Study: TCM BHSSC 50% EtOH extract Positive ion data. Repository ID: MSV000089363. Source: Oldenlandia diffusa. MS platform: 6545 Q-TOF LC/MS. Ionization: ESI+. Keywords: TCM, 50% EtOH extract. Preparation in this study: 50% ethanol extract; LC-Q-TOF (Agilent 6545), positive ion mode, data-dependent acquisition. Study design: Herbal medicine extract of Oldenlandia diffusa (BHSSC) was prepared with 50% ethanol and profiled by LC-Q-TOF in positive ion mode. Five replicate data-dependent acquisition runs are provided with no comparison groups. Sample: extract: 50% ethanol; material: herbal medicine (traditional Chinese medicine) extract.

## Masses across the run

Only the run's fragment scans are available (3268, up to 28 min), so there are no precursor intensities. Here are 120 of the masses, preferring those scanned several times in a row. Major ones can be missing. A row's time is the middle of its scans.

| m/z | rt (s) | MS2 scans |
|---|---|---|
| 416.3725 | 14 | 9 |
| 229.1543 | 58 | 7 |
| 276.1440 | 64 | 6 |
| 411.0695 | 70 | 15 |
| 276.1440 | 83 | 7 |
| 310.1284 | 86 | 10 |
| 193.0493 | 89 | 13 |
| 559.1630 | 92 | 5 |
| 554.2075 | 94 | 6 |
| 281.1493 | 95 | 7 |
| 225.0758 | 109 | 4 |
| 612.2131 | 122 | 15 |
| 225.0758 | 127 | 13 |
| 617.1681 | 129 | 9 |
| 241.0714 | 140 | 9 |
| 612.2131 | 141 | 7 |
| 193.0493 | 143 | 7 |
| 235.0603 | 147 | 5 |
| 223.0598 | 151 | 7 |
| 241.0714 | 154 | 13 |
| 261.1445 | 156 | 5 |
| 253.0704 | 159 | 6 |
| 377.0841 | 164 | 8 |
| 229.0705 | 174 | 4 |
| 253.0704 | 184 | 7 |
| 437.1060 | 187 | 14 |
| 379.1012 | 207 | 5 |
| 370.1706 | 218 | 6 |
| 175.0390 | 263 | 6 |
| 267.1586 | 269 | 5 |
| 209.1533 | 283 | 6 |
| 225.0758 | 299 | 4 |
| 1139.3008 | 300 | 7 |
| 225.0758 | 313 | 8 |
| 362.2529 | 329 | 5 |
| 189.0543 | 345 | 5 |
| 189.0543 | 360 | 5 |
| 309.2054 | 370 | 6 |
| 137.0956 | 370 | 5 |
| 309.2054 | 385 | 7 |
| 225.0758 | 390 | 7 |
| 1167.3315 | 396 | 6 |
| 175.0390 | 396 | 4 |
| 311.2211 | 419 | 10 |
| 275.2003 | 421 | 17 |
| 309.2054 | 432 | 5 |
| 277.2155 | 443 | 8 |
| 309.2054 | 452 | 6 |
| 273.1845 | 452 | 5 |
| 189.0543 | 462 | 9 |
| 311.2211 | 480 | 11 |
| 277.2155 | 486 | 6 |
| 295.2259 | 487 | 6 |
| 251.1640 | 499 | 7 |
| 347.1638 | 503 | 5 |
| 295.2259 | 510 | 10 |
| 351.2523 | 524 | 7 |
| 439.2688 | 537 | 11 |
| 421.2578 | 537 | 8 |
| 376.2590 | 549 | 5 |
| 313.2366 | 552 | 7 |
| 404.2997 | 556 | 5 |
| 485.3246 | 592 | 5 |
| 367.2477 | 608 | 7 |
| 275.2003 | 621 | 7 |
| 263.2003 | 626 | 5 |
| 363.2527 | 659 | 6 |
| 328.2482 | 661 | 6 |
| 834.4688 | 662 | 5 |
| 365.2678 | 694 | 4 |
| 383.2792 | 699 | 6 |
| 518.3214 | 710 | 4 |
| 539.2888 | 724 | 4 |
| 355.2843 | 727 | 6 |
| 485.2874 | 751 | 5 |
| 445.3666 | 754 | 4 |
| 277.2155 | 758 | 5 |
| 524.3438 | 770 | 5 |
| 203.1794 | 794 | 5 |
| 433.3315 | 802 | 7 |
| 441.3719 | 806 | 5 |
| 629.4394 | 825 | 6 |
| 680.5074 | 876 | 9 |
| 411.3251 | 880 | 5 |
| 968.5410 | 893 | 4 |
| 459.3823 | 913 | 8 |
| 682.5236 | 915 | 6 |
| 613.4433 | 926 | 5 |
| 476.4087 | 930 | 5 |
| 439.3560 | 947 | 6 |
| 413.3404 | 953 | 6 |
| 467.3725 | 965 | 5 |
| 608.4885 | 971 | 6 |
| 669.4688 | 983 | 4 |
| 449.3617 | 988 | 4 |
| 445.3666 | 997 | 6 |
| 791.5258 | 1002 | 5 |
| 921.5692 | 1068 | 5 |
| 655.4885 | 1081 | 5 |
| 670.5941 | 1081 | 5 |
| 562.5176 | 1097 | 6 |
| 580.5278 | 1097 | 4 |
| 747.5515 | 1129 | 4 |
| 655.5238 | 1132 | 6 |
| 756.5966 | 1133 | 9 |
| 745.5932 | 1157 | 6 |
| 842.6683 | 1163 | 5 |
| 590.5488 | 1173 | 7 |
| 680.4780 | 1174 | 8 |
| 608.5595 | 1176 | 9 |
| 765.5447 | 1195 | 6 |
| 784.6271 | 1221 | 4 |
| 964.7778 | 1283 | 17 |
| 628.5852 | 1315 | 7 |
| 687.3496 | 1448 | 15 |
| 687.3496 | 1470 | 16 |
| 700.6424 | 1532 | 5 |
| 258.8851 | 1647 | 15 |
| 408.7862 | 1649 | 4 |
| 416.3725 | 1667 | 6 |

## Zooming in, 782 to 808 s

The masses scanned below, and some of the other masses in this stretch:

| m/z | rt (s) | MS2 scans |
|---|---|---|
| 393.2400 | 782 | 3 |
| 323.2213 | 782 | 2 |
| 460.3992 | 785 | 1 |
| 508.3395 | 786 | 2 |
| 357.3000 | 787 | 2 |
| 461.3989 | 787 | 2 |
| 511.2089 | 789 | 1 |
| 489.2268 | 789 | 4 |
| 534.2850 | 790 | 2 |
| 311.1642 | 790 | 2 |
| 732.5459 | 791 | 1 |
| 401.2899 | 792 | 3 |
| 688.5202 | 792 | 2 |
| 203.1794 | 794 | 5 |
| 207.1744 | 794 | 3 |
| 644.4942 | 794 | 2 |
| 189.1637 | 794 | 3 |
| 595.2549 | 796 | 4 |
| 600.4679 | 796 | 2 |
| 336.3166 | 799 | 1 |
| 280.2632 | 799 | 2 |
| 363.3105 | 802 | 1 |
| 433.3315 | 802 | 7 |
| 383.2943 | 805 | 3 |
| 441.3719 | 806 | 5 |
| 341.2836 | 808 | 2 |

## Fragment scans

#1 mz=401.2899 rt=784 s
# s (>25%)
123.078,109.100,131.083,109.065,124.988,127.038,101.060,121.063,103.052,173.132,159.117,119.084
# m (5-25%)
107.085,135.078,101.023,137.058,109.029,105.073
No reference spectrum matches. No confident formula. Fragments with one fitting formula: 173.132 C13H17+, 127.038 C6H7O3+, 109.100 C8H13+, 107.085 C8H11+, 101.023 C4H5O3+.

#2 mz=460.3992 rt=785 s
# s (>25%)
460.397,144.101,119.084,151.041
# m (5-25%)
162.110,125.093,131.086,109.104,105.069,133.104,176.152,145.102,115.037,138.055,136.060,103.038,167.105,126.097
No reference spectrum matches. No confident formula. Fragments with one fitting formula: 144.101 C7H14NO2+, 105.069 C8H9+, 103.038 C4H7O3+.

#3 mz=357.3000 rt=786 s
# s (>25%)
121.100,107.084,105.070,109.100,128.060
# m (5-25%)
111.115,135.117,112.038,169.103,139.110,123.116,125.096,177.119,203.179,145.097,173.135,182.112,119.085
Best ion formula, uncertain: C21H41O4+. (p = 0.58).
Assigned peaks:
- 105.070 C8H9+
- 107.084 C8H11+
- 119.085 C9H11+
- 123.116 C9H15+
- 125.096 C8H13O+
- 135.117 C10H15+

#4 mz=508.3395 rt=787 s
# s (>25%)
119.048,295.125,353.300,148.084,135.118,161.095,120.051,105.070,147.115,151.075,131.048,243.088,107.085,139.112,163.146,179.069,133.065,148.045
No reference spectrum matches. No confident formula. Fragments with one fitting formula: 107.085 C8H11+, 105.070 C8H9+.

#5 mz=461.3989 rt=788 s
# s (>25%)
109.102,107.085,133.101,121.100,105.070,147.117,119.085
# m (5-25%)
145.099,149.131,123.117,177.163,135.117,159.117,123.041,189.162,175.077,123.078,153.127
Best ion formula, uncertain: C30H53O3+. (p = 0.58).
Assigned peaks:
- 105.070 C8H9+
- 107.085 C8H11+
- 109.102 C8H13+
- 119.085 C9H11+
- 135.117 C10H15+
- 145.099 C11H13+
- 147.117 C11H15+
- 149.131 C11H17+
- 153.127 C10H17O+
- 177.163 C13H21+
- 189.162 C14H21+

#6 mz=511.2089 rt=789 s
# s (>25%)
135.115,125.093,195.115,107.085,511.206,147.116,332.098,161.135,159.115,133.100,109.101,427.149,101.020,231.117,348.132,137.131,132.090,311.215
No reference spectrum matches. No confident formula. Fragments with one fitting formula: 147.116 C11H15+, 107.085 C8H11+.

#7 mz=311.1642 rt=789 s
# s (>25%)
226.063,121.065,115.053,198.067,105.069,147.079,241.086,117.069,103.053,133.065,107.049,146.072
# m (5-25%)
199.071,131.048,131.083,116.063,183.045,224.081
Best ion formula, uncertain: C20H23O3+. (p = 0.72).
Assigned peaks:
- 103.053 C8H7+
- 105.069 C8H9+
- 107.049 C7H7O+
- 115.053 C9H7+ (loss of C11H16O3)
- 117.069 C9H9+ (loss of C11H14O3)
- 121.065 C8H9O+ (loss of C12H14O2)
- 131.048 C9H7O+ (loss of C11H16O2)
- 133.065 C9H9O+ (loss of C11H14O2)
- 146.072 C10H10O+•
- 147.079 C10H11O+ (loss of C10H12O2)
- 198.067 C13H10O2+•

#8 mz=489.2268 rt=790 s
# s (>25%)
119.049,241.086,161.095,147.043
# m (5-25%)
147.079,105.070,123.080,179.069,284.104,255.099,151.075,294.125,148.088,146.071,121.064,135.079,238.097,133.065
Best ion formula, uncertain: C30H33O6+. Another ion of the same compound would help confirm this. (p = 0.61).
Assigned peaks:
- 105.070 C8H9+
- 119.049 C8H7O+
- 121.064 C8H9O+
- 123.080 C8H11O+
- 133.065 C9H9O+
- 147.043 C9H7O2+
- 148.088 C10H12O+•
- 151.075 C9H11O2+
- 161.095 C11H13O+
- 179.069 C10H11O3+
- 284.104 C17H16O4+•
- 294.125 C19H18O3+•

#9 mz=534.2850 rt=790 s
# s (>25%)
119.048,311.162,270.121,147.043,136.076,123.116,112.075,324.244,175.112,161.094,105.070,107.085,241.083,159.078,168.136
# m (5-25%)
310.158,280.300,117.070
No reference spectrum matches. No confident formula. Fragments with one fitting formula: 123.116 C9H15+, 112.075 C6H10NO+, 107.085 C8H11+, 105.070 C8H9+.

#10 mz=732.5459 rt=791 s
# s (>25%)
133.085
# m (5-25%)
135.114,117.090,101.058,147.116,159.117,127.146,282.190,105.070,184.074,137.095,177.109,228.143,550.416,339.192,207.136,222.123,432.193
Ion C36H78NO13+, likely [M+NH4]+ of C36H74O13; structure open. (p = 0.74). Likely class: Organooxygen compounds.
Assigned peaks:
- 101.058 C5H9O2+
- 105.070 C8H9+
- 117.090 C6H13O2+
- 137.095 C9H13O+
- 147.116 C11H15+
- 207.136 C13H19O2+
- 282.190 C12H28NO6+
Possible structures for C36H74O13 [M+NH4]+ (probability):
- CCCCCCCCCCCCOCCOCCOCCOCCOCCOCCOCCOCCOCCOCCOCCOCCO, p=38%
- CCCCCCCCCCCCC(O)COCCOCCOCCOCCOCCOCCOCCOCCOCCOCCOCCO, p=4%
- CCCCCCCOCCOCCOCCOCCOCCOCCOCCOCCOCCOCCOCCOCCOCCCCC, p=3%
- not listed, p=55%

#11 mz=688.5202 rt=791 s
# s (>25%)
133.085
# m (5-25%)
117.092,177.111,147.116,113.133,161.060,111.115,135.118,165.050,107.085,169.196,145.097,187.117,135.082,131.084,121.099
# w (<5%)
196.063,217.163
Best ion formula, uncertain: C34H74NO12+. (p = 0.57).
Assigned peaks:
- 107.085 C8H11+
- 131.084 C10H11+
- 133.085 C6H13O3+
- 147.116 C11H15+
- 161.060 C10H9O2+
- 177.111 C8H17O4+
Possible structures for C34H70O12 [M+NH4]+ (probability):
- CCCCCCCCCCCCOCCOCCOCCOCCOCCOCCOCCOCCOCCOCCOCCO, p=13%
- CCCCCCCCCOCCOCCOCCOCCOCCOCCOCCOCCOCCOCCOCCOCCC, p=3%
- not listed, p=84%

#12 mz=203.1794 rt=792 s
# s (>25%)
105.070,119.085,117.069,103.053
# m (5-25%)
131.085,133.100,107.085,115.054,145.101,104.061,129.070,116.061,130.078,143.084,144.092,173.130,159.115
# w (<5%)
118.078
Composition C15H23+; not identified further. (p = 0.96).
Assigned peaks:
- 103.053 C8H7+ (loss of C7H16)
- 104.061 C8H8+•
- 105.070 C8H9+ (loss of C7H14)
- 107.085 C8H11+ (loss of C7H12)
- 117.069 C9H9+ (loss of C6H14)
- 119.085 C9H11+ (loss of C6H12)
- 131.085 C10H11+ (loss of C5H12)
- 145.101 C11H13+ (loss of C4H10)
- 159.115 C12H15+ (loss of C3H8)

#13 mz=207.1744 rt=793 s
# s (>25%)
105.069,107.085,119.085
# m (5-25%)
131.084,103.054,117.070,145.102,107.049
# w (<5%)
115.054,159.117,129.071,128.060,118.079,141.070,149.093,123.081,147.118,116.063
Best ion formula, uncertain: C14H23O+. (p = 0.67).
Assigned peaks:
- 103.054 C8H7+
- 105.069 C8H9+ (loss of C6H14O)
- 107.049 C7H7O+ (loss of C7H16)
- 107.085 C8H11+ (loss of C6H12O)
- 119.085 C9H11+ (loss of C5H12O)

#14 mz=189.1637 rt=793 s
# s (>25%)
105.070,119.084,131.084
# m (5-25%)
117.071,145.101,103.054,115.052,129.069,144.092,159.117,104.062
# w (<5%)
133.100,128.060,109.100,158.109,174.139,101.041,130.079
Composition C14H21+; not identified further. (p = 0.97).
Assigned peaks:
- 103.054 C8H7+ (loss of C6H14)
- 105.070 C8H9+ (loss of C6H12)
- 119.084 C9H11+ (loss of C5H10)
- 131.084 C10H11+ (loss of C4H10)

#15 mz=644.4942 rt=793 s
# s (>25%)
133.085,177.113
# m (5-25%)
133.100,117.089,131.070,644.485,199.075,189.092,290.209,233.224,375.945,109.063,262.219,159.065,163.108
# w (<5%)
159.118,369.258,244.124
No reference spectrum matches. No confident formula. Fragments with one fitting formula: 131.070 C6H11O3+.

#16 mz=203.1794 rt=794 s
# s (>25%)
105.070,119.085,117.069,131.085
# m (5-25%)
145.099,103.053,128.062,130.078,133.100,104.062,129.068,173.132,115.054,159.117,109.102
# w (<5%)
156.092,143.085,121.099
Best ion formula, uncertain: C15H23+. (p = 0.88).
Assigned peaks:
- 103.053 C8H7+ (loss of C7H16)
- 105.070 C8H9+ (loss of C7H14)
- 117.069 C9H9+ (loss of C6H14)
- 119.085 C9H11+ (loss of C6H12)
- 131.085 C10H11+ (loss of C5H12)
- 159.117 C12H15+ (loss of C3H8)
- 173.132 C13H17+ (loss of C2H6)

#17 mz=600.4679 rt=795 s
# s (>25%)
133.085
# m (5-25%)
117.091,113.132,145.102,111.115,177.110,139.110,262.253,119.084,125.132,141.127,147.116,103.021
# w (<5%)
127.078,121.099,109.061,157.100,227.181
[M+NH4]+ of C30H62O10; a weak lead is Polidocanol, CCCCCCCCCCCCOCCOCCOCCOCCOCCOCCOCCOCCOCCO or something close to it. (p = 0.62). Likely class: Organooxygen compounds.
Assigned peaks:
- 113.132 C8H17+
- 117.091 C6H13O2+
- 125.132 C9H17+
- 141.127 C9H17O+
- 147.116 C11H15+
- 157.100 C12H13+

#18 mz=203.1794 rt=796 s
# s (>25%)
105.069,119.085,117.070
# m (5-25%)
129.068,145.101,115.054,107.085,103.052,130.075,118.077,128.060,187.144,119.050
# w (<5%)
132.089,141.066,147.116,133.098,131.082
Composition C15H23+; not identified further. (p = 0.91).
Assigned peaks:
- 105.069 C8H9+ (loss of C7H14)
- 107.085 C8H11+ (loss of C7H12)
- 117.070 C9H9+ (loss of C6H14)
- 119.085 C9H11+ (loss of C6H12)
- 145.101 C11H13+ (loss of C4H10)
- 147.116 C11H15+ (loss of C4H8)

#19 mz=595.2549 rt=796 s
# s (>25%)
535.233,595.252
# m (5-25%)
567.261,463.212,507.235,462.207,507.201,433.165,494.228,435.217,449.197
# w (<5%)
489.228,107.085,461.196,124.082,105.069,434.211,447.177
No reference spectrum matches. Candidate ion formulas, none certain: C30H43O10S+, score 0.12. Mass differences fit C2H4O2 to 535.233.

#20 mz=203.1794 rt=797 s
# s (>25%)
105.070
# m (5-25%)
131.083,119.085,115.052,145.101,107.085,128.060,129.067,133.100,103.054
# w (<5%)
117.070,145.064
Composition C15H23+; not identified further. (p = 0.91).
Assigned peaks:
- 103.054 C8H7+ (loss of C7H16)
- 105.070 C8H9+ (loss of C7H14)
- 107.085 C8H11+ (loss of C7H12)
- 119.085 C9H11+ (loss of C6H12)
- 145.101 C11H13+ (loss of C4H10)

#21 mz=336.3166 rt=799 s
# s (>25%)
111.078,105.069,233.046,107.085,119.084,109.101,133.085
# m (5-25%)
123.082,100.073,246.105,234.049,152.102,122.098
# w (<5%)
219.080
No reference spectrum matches. No confident formula. Fragments with one fitting formula: 109.101 C8H13+, 107.085 C8H11+, 105.069 C8H9+.

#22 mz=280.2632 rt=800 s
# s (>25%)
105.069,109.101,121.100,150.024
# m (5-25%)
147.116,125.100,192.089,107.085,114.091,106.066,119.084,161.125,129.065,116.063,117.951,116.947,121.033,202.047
Composition C18H34NO+; not identified further. (p = 0.97).
Assigned peaks:
- 105.069 C8H9+
- 107.085 C8H11+ (loss of C10H23NO)
- 109.101 C8H13+ (loss of C10H21NO)
- 114.091 C6H12NO+ (loss of C12H22)
- 119.084 C9H11+
- 147.116 C11H15+

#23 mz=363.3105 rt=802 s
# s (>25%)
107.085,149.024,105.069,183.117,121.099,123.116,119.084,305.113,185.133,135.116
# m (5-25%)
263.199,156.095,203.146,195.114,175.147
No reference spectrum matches. No confident formula. Fragments with one fitting formula: 135.116 C10H15+, 123.116 C9H15+, 107.085 C8H11+, 105.069 C8H9+.

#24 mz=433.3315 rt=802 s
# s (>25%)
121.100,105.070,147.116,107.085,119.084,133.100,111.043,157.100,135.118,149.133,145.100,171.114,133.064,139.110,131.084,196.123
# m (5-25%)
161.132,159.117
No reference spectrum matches. Candidate ion formulas, none certain: C27H45O4+, score 0.16. Fragments with one fitting formula: 161.132 C12H17+, 157.100 C12H13+, 147.116 C11H15+, 107.085 C8H11+, 105.070 C8H9+.

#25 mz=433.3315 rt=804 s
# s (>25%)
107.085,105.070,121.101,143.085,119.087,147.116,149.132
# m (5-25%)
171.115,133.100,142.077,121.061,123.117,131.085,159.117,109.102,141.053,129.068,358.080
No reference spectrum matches. Candidate ion formulas, none certain: C27H45O4+, score 0.31. Fragments with one fitting formula: 149.132 C11H17+, 147.116 C11H15+, 143.085 C11H11+, 131.085 C10H11+, 123.117 C9H15+, 107.085 C8H11+, 105.070 C8H9+.

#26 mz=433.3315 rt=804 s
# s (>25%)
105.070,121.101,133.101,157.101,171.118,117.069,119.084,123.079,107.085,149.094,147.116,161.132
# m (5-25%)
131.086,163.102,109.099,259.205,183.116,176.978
Best ion formula, uncertain: C27H45O4+. (p = 0.66).
Assigned peaks:
- 105.070 C8H9+
- 107.085 C8H11+
- 117.069 C9H9+
- 119.084 C9H11+
- 123.079 C8H11O+
- 131.086 C10H11+
- 147.116 C11H15+
- 157.101 C12H13+
- 161.132 C12H17+
- 183.116 C14H15+
- 259.205 C18H27O+ (loss of C9H18O3)

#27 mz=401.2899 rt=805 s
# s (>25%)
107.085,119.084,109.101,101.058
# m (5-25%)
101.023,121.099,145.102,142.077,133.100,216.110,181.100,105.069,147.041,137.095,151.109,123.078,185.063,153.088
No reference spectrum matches. No confident formula. Fragments with one fitting formula: 109.101 C8H13+, 107.085 C8H11+, 105.069 C8H9+, 101.023 C4H5O3+.

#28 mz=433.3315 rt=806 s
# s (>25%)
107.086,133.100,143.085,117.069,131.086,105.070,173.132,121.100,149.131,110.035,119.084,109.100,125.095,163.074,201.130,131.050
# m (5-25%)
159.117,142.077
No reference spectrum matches. Candidate ion formulas, none certain: C27H45O4+, score 0.26. Fragments with one fitting formula: 173.132 C13H17+, 149.131 C11H17+, 143.085 C11H11+, 125.095 C8H13O+, 117.069 C9H9+, 107.086 C8H11+.

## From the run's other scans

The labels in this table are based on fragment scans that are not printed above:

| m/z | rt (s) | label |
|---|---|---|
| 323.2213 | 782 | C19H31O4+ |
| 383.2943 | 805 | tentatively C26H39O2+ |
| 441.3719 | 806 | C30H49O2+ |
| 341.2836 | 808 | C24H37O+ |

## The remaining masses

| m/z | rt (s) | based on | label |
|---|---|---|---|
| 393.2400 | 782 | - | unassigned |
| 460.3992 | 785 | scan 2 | unassigned |
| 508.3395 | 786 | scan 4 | unassigned |
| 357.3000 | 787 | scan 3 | tentatively C21H41O4+ |
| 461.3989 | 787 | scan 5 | tentatively C30H53O3+ |
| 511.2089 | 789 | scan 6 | unassigned |
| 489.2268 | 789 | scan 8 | tentatively C30H33O6+ |
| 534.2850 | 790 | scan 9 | unassigned |
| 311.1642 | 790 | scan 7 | tentatively C20H23O3+ |
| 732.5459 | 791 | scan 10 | probably C36H74O13 [M+NH4]+ |
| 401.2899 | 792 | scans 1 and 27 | unassigned |
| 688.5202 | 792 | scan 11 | tentatively C34H74NO12+ |
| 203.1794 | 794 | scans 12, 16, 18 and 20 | C15H23+ |
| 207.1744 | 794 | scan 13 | tentatively C14H23O+ |
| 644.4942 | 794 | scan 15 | unassigned |
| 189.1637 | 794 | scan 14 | C14H21+ |
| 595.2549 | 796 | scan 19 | unassigned |
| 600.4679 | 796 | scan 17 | tentatively Polidocanol or an isomer, C30H62O10 [M+NH4]+, usually a lab contaminant |
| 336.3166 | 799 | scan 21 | unassigned |
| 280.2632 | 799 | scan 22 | C18H34NO+ |
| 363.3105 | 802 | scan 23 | unassigned |
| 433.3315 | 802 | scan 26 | tentatively C27H45O4+ |